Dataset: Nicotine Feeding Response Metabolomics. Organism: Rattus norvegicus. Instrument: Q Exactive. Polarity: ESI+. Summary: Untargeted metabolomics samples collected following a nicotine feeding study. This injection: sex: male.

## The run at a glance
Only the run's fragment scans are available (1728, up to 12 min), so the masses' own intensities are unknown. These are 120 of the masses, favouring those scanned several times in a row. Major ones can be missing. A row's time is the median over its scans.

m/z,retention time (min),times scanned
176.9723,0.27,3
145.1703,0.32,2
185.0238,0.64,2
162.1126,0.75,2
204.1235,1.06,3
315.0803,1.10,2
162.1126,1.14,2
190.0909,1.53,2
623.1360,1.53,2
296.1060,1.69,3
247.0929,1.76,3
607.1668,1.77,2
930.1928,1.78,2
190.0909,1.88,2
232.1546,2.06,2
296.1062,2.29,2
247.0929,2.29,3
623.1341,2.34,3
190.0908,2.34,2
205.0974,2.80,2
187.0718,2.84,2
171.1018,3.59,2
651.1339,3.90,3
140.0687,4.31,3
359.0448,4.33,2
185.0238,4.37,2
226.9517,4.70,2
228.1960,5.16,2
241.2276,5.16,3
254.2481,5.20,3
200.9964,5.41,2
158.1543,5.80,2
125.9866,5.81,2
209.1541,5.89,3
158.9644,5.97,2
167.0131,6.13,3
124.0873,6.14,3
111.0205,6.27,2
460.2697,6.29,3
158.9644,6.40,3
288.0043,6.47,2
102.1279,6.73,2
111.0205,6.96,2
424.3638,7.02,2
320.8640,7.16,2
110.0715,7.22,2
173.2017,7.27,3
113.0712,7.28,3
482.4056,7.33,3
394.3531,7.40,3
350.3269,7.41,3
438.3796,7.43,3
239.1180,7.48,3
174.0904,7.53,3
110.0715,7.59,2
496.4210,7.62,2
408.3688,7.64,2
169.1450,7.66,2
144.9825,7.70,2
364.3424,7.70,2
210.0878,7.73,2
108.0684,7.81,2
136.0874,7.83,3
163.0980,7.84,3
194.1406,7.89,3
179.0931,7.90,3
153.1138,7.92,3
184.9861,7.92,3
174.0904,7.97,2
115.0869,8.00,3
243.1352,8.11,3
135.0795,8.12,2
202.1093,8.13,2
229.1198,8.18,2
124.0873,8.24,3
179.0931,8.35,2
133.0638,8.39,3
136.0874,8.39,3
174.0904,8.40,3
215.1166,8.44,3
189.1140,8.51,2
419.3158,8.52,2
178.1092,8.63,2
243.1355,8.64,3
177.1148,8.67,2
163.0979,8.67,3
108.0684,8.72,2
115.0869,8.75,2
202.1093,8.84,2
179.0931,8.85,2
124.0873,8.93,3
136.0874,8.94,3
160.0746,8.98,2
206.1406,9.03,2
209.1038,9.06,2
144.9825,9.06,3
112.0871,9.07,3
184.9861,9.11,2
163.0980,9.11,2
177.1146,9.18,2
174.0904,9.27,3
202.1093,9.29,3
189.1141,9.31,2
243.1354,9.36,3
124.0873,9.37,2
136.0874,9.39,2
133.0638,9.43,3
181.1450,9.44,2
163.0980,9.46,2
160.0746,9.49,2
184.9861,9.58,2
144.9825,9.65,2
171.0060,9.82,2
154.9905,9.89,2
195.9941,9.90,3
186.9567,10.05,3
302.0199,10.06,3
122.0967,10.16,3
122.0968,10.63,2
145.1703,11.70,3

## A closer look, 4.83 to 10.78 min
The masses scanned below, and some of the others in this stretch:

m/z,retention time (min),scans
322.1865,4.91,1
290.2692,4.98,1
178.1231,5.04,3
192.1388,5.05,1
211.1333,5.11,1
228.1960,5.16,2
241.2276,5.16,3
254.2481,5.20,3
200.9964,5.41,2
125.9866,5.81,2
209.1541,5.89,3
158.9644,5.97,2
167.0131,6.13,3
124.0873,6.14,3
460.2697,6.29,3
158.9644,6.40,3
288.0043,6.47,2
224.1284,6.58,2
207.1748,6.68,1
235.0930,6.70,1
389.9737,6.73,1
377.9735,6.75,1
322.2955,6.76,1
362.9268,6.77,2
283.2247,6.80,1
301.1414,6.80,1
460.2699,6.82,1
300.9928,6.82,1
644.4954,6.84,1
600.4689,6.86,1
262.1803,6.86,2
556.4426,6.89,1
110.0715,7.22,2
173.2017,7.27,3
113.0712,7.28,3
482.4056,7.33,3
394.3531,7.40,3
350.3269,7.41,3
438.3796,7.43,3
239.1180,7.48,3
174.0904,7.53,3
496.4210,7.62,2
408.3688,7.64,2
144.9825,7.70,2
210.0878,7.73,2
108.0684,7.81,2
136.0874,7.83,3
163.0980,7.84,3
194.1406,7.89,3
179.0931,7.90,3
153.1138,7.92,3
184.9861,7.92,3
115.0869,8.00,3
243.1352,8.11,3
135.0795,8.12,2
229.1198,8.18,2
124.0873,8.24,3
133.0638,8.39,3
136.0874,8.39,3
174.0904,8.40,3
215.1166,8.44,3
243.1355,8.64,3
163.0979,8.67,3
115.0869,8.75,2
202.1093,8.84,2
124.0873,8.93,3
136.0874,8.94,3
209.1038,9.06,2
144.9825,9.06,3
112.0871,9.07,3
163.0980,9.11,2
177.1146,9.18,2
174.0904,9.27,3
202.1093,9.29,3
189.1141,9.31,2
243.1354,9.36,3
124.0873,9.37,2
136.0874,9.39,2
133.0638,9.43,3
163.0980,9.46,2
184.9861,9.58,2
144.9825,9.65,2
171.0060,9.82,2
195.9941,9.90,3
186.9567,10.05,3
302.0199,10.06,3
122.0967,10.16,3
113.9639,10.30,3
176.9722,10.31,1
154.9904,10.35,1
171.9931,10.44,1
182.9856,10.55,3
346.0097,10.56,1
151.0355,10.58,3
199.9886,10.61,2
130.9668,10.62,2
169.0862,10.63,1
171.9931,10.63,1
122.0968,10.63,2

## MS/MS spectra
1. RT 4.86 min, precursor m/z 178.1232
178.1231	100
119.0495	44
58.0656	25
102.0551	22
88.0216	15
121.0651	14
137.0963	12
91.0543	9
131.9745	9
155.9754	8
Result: Ion formula C11H16NO+; adduct and structure open. (p = 1.00).
Ranked candidates for C11H16NO [M]+: trimethyl(phenacyl)azanium, C[N+](C)(C)CC(=O)c1ccccc1: 26%; (2-formylphenyl)methyl-trimethylazanium, C[N+](C)(C)Cc1ccccc1C=O: 20%; (3-formylphenyl)methyl-trimethylazanium, C[N+](C)(C)Cc1cccc(C=O)c1: 13%; [(E)-2-(4-hydroxyphenyl)ethenyl]-trimethylazanium, C[N+](C)(C)C=Cc1ccc(O)cc1: 12%; (4-formylphenyl)methyl-trimethylazanium, C[N+](C)(C)Cc1ccc(C=O)cc1: 5%; something else: 24%
Fragment ions: 58.0656 C3H8N+; 91.0543 C7H7+ loss of C4H9NO; 119.0495 C8H7O+ loss of C3H9N; 121.0651 C8H9O+ loss of C3H7N; 137.0963 C9H13O+ loss of C2H3N; 178.1231 C11H16NO+ precursor

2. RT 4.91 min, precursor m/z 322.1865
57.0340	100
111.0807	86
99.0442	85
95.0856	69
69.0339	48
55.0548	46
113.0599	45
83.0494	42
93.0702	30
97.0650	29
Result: Ion C14H28NO7+, likely [M+NH4]+ of C14H24O7; structure open. (p = 0.96).
Ranked candidates for C14H24O7 [M+NH4]+: OCC(COCC1CO1)(COCC1CO1)COCC1CO1: 7%; 1,2,4-tris(oxiran-2-ylmethoxy)pentan-3-ol, CC(OCC1CO1)C(O)C(COCC1CO1)OCC1CO1: 3%; something else: 90%
Fragment ions: 55.0548 C4H7+; 57.0340 C3H5O+; 69.0339 C4H5O+; 83.0494 C5H7O+; 93.0702 C7H9+; 95.0856 C7H11+; 97.0650 C6H9O+; 99.0442 C5H7O2+; 111.0807 C7H11O+; 113.0599 C6H9O2+

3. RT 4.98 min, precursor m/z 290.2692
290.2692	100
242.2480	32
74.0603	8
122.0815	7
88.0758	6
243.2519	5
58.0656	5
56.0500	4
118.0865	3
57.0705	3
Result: Ion formula C16H36NO3+; adduct and structure open. (p = 0.99).
Fragment ions: 56.0500 C3H6N+; 57.0705 C4H9+; 58.0656 C3H8N+; 74.0603 C3H8NO+; 88.0758 C4H10NO+; 118.0865 C5H12NO2+; 122.0815 C4H12NO3+; 242.2480 C15H32NO+ loss of CH4O2; 290.2692 C16H36NO3+ precursor

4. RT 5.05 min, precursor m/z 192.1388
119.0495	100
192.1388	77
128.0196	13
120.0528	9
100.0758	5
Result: Ion formula C12H18NO+; adduct and structure open. (p = 1.00). Class: Benzene and substituted derivatives.
Fragment ions: 100.0758 C5H10NO+ loss of C7H8; 119.0495 C8H7O+ loss of C4H11N; 192.1388 C12H18NO+ precursor

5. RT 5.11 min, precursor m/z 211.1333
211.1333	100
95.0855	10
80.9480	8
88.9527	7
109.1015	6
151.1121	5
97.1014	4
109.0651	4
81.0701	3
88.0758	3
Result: Ion formula C12H19O3+; adduct and structure open. (p = 0.93).
Fragment ions: 81.0701 C6H9+; 95.0855 C7H11+; 97.1014 C7H13+; 109.0651 C7H9O+; 109.1015 C8H13+; 151.1121 C10H15O+ loss of C2H4O2; 211.1333 C12H19O3+ precursor

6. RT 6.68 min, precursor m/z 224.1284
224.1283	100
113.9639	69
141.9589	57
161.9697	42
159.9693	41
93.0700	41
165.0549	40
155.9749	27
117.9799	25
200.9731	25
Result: Best ion formula, uncertain: C12H18NO3+. This spectrum alone may not be enough to confirm it. Some main peaks are unassigned, so the spectrum may be mixed.

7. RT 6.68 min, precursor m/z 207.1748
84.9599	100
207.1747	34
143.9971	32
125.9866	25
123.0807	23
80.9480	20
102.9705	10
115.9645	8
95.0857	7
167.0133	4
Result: Ion formula C14H23O+; adduct and structure open. This scan alone may not settle the call. Some main peaks are unassigned, so the spectrum may be mixed.

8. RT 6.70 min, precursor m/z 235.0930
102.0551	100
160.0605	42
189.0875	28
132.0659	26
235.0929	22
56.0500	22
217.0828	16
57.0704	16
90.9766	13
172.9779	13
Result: [M+H]+ of C8H14N2O6; best candidate, uncertain: Ethylenediaminetriacetic acid, O=C(O)CNCCN(CC(=O)O)CC(=O)O. (p = 0.68).
Ranked candidates for C8H14N2O6 [M+H]+: Ethylenediaminetriacetic acid, O=C(O)CNCCN(CC(=O)O)CC(=O)O: 68%; something else: 32%
Fragment ions: 56.0500 C3H6N+; 57.0704 C4H9+; 102.0551 C4H8NO2+; 132.0659 C5H10NO3+; 160.0605 C6H10NO4+ loss of C2H5NO2; 189.0875 C7H13N2O4+ loss of CH2O2; 217.0828 C8H13N2O5+ loss of H2O; 235.0929 C8H15N2O6+ precursor

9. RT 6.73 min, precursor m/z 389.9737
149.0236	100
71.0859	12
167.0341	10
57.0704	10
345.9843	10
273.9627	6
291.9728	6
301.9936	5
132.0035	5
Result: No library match. No confident formula. Mass differences fit CO2 to 345.9843. Low-mass fragments fit 71.0859 C5H11+, 57.0704 C4H9+.

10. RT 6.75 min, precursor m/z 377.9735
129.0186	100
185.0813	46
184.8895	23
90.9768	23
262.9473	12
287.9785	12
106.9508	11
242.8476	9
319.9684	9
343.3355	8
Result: Likely inorganic or metal-containing ion. (p = 0.65)

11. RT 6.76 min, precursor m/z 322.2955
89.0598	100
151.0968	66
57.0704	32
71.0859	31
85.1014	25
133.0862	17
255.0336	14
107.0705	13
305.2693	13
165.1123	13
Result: [M+NH4]+ of C17H36O4; a weak lead is 2-[2-(2-undecoxyethoxy)ethoxy]ethanol, CCCCCCCCCCCOCCOCCOCCO or something close to it. (p = 0.70).
Fragment ions: 57.0704 C4H9+; 71.0859 C5H11+; 85.1014 C6H13+; 107.0705 C4H11O3+; 151.0968 C6H15O4+; 165.1123 C7H17O4+; 305.2693 C17H37O4+ loss of NH3

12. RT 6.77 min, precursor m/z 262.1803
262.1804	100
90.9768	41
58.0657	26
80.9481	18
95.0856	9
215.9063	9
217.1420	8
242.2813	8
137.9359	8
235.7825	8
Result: Best ion formula, uncertain: C16H24NO2+.

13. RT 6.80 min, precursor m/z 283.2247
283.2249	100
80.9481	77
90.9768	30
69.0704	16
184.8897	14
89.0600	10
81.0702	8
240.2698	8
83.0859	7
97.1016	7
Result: Likely inorganic or metal-containing ion. This scan alone may not settle the call. (p = 0.78)

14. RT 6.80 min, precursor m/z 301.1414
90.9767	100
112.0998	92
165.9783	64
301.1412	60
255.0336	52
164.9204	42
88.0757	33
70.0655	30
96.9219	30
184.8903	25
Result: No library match. No confident formula. Low-mass fragments fit 88.0757 C4H10NO+, 70.0655 C4H8N+. Possible markers: 70.0655 (proline immonium).

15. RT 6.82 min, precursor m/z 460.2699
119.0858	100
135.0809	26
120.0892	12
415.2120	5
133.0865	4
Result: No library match. Ranked ion formulas (unconfirmed): C26H38NO6+ 0.62. Under C26H38NO6+: peaks explained: 415.2120 C24H31O6+, 135.0809 C9H11O+, 119.0858 C9H11+.

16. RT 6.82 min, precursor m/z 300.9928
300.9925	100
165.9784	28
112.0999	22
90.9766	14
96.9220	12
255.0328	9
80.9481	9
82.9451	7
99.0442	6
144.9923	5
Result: Best ion formula, uncertain: C14H9N2S3+. This scan alone may not settle the call.

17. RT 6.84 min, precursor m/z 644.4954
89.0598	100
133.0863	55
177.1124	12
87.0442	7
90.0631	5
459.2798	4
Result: Ion C32H70NO11+, likely [M+NH4]+ of C32H66O11; structure open. (p = 0.88).
Ranked candidates for C32H66O11 [M+NH4]+: CCCCCCCCCCCCOCCOCCOCCOCCOCCOCCOCCOCCOCCOCCO: 37%; CC(C)CC(C)CC(CC(C)C)OCCOCCOCCOCCOCCOCCOCCOCCOCCOCCO: 6%; CCCCCCCCCCC(C)OCCOCCOCCOCCOCCOCCOCCOCCOCCOCCO (in silico): 4%; something else: 53%
Fragment ions: 87.0442 C4H7O2+; 89.0598 C4H9O2+; 133.0863 C6H13O3+; 177.1124 C8H17O4+; 459.2798 C20H43O11+

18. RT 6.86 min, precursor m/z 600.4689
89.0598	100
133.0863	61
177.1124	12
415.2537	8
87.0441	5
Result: [M+NH4]+ of C30H62O10; probably Polidocanol, CCCCCCCCCCCCOCCOCCOCCOCCOCCOCCOCCOCCOCCO or a near isomer. (p = 0.86).
Fragment ions: 87.0441 C4H7O2+; 89.0598 C4H9O2+; 133.0863 C6H13O3+; 177.1124 C8H17O4+; 415.2537 C18H39O10+

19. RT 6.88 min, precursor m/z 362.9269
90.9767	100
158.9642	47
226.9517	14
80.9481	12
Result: Likely salt cluster ion. (p = 0.80)

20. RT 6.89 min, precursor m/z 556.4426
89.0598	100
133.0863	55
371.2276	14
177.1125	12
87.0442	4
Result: [M+NH4]+ of C28H58O9; probably Octaethylene glycol monododecyl ether, CCCCCCCCCCCCOCCOCCOCCOCCOCCOCCOCCOCCO or a near isomer. (p = 0.74). Class: Organooxygen compounds.
Fragment ions: 87.0442 C4H7O2+; 89.0598 C4H9O2+; 133.0863 C6H13O3+; 177.1125 C8H17O4+; 371.2276 C16H35O9+

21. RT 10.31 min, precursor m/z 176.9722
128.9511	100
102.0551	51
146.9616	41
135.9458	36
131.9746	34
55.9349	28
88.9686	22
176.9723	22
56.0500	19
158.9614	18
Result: Likely inorganic or metal-containing ion. (p = 0.80)

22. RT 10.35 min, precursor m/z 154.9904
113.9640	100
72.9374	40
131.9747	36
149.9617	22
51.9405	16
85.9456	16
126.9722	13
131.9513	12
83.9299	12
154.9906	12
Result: Likely inorganic or metal-containing ion. (p = 0.80)

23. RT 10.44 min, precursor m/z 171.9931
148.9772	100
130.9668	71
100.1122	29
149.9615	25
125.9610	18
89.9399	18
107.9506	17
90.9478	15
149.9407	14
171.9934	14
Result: Likely inorganic or metal-containing ion. (p = 0.80)

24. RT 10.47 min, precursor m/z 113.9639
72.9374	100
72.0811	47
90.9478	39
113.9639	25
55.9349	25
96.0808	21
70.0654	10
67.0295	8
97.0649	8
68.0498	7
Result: Probably not a sample metabolite as such: iron adduct ion, FeC2H4NO+. This scan alone may not settle the call. (p = 0.95)

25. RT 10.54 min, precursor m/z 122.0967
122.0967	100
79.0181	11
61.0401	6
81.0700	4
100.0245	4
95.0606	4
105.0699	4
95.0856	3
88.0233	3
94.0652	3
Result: Ion formula C8H12N+; adduct and structure open. This scan alone may not settle the call.

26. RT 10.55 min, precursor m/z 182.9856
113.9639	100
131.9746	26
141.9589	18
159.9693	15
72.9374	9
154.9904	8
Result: Likely inorganic or metal-containing ion. (p = 0.80)

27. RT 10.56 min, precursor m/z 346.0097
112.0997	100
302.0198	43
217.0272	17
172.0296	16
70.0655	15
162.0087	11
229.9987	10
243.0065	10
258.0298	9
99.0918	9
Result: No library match. No confident formula. Mass differences fit CO2 to 302.0198. Low-mass fragments fit 99.0918 C5H11N2+, 70.0655 C4H8N+. Possible markers: 70.0655 (proline immonium).

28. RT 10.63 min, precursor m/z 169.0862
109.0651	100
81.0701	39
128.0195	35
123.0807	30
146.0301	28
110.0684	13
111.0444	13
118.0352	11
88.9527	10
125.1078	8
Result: Ion C9H13O3+, likely [M+H]+ of C9H12O3; structure open. (p = 0.89).
Ranked candidates for C9H12O3 [M+H]+: 3,5-dimethyl-5-(2-oxopropyl)furan-2-one, CC(=O)CC1(C)C=C(C)C(=O)O1: 16%; 3-methyl-2-(3-oxobutyl)-2H-furan-5-one, CC(=O)CCC1OC(=O)C=C1C: 8%; CC(=O)CCC1=C(C)COC1=O (in silico): 7%; CC(=O)CC1OC(=O)C(C)=C1C (in silico): 3%; something else: 66%
Fragment ions: 81.0701 C6H9+ loss of C3H4O3; 109.0651 C7H9O+ loss of C2H4O2; 111.0444 C6H7O2+ loss of C3H6O; 123.0807 C8H11O+ loss of CH2O2

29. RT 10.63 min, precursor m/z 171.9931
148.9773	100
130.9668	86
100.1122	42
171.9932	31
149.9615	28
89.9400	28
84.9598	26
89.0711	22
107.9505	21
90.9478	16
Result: Likely inorganic or metal-containing ion. (p = 0.80)

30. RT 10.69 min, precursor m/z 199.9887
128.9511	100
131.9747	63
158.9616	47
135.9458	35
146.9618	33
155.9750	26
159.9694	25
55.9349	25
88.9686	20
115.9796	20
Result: Likely inorganic or metal-containing ion. (p = 0.80)

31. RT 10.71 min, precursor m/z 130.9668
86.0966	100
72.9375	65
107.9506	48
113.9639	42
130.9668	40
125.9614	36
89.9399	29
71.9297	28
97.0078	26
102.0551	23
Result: Probably not a sample metabolite as such: iron adduct ion, FeC2H5NO2+. (p = 0.97)

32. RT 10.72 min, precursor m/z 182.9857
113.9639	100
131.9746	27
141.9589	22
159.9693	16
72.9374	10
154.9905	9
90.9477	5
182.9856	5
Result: Likely inorganic or metal-containing ion. (p = 0.80)

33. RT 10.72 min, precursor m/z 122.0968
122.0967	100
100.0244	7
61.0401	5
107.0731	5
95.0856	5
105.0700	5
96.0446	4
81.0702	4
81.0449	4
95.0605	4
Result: Best ion formula, uncertain: C8H12N+.

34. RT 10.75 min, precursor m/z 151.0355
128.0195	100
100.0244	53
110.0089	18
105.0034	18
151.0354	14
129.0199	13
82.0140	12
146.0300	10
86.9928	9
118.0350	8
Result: Probably not a sample metabolite as such: magnesium adduct ion, MgC5H7N2O2+. (p = 0.79)

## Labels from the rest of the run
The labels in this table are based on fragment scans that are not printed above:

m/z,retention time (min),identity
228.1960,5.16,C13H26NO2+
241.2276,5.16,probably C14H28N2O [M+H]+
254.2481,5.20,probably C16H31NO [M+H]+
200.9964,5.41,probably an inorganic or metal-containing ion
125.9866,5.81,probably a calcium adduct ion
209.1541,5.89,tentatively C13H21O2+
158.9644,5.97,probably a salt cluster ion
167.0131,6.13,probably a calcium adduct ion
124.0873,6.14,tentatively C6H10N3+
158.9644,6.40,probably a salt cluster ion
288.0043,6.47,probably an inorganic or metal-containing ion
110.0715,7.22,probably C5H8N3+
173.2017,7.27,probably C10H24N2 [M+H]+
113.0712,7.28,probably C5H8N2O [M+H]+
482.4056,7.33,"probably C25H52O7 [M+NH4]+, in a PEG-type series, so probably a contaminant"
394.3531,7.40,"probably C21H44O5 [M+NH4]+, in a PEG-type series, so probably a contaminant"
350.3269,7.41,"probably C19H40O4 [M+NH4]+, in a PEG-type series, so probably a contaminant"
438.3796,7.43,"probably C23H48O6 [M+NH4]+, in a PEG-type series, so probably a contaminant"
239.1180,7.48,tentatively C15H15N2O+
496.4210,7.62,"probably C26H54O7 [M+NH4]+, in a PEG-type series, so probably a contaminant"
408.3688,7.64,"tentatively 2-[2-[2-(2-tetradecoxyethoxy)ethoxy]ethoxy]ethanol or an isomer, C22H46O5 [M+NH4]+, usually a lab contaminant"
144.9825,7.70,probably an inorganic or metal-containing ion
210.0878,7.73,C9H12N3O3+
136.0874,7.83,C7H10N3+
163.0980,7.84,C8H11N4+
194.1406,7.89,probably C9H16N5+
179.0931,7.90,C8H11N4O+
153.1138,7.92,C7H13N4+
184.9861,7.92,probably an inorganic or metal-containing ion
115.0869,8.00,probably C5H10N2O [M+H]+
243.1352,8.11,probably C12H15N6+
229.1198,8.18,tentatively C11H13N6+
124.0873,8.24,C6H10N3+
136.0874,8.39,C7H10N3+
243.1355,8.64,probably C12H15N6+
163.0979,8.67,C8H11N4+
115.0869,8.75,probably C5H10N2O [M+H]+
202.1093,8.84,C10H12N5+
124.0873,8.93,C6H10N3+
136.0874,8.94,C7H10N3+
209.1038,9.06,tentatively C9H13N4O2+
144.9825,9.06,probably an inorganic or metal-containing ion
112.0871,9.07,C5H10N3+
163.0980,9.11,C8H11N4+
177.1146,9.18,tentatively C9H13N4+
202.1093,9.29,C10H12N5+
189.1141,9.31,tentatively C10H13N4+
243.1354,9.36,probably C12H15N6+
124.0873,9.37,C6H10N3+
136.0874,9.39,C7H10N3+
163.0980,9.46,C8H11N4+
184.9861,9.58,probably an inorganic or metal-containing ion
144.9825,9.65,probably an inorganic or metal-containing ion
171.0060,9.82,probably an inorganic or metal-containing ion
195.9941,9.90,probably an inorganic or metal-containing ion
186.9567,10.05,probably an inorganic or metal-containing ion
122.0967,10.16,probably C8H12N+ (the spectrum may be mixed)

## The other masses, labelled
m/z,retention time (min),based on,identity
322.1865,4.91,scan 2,probably C14H24O7 [M+NH4]+
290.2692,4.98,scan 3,C16H36NO3+
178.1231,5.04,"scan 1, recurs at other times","C11H16NO+ (perhaps background, or a peak's tail)"
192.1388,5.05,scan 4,C12H18NO+
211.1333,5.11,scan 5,C12H19O3+
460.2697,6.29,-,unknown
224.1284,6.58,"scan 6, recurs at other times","tentatively C12H18NO3+ (the spectrum may be mixed) (perhaps background, or a peak's tail)"
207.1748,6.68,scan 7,probably C14H23O+ (the spectrum may be mixed)
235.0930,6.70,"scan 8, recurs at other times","tentatively Ethylenediaminetriacetic acid, C8H14N2O6 [M+H]+ (perhaps background, or a peak's tail)"
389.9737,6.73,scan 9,unknown
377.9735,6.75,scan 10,probably an inorganic or metal-containing ion
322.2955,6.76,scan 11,"tentatively 2-[2-(2-undecoxyethoxy)ethoxy]ethanol or an isomer, C17H36O4 [M+NH4]+, usually a lab contaminant"
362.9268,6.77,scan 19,probably a salt cluster ion
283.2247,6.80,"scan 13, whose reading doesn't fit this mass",unknown
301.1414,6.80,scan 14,unknown
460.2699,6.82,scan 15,unknown
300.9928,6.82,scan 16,tentatively C14H9N2S3+
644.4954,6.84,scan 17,"probably C32H66O11 [M+NH4]+, in a PEG-type series, so probably a contaminant"
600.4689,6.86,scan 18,"likely Polidocanol or an isomer, C30H62O10 [M+NH4]+, usually a lab contaminant"
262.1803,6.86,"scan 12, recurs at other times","tentatively C16H24NO2+ (perhaps background, or a peak's tail)"
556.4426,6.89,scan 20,"likely Octaethylene glycol monododecyl ether or an isomer, C28H58O9 [M+NH4]+, usually a lab contaminant"
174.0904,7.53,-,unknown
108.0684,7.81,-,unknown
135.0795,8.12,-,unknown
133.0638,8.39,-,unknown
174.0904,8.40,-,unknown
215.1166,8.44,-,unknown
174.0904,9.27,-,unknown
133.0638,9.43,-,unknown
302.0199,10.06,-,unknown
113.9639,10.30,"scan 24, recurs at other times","probably an iron adduct ion (perhaps background, or a peak's tail)"
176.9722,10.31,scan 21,probably an inorganic or metal-containing ion
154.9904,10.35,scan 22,probably an inorganic or metal-containing ion
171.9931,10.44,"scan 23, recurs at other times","probably an inorganic or metal-containing ion (perhaps background, or a peak's tail)"
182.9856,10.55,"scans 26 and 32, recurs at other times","probably an inorganic or metal-containing ion (perhaps background, or a peak's tail)"
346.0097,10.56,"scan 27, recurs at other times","unknown (perhaps background, or a peak's tail)"
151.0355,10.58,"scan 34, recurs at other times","probably a magnesium adduct ion (perhaps background, or a peak's tail)"
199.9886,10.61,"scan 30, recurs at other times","probably an inorganic or metal-containing ion (perhaps background, or a peak's tail)"
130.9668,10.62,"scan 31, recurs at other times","probably an iron adduct ion (perhaps background, or a peak's tail)"
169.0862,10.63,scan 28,probably C9H12O3 [M+H]+
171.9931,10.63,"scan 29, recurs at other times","probably an inorganic or metal-containing ion (perhaps background, or a peak's tail)"
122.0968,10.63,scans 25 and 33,probably C8H12N+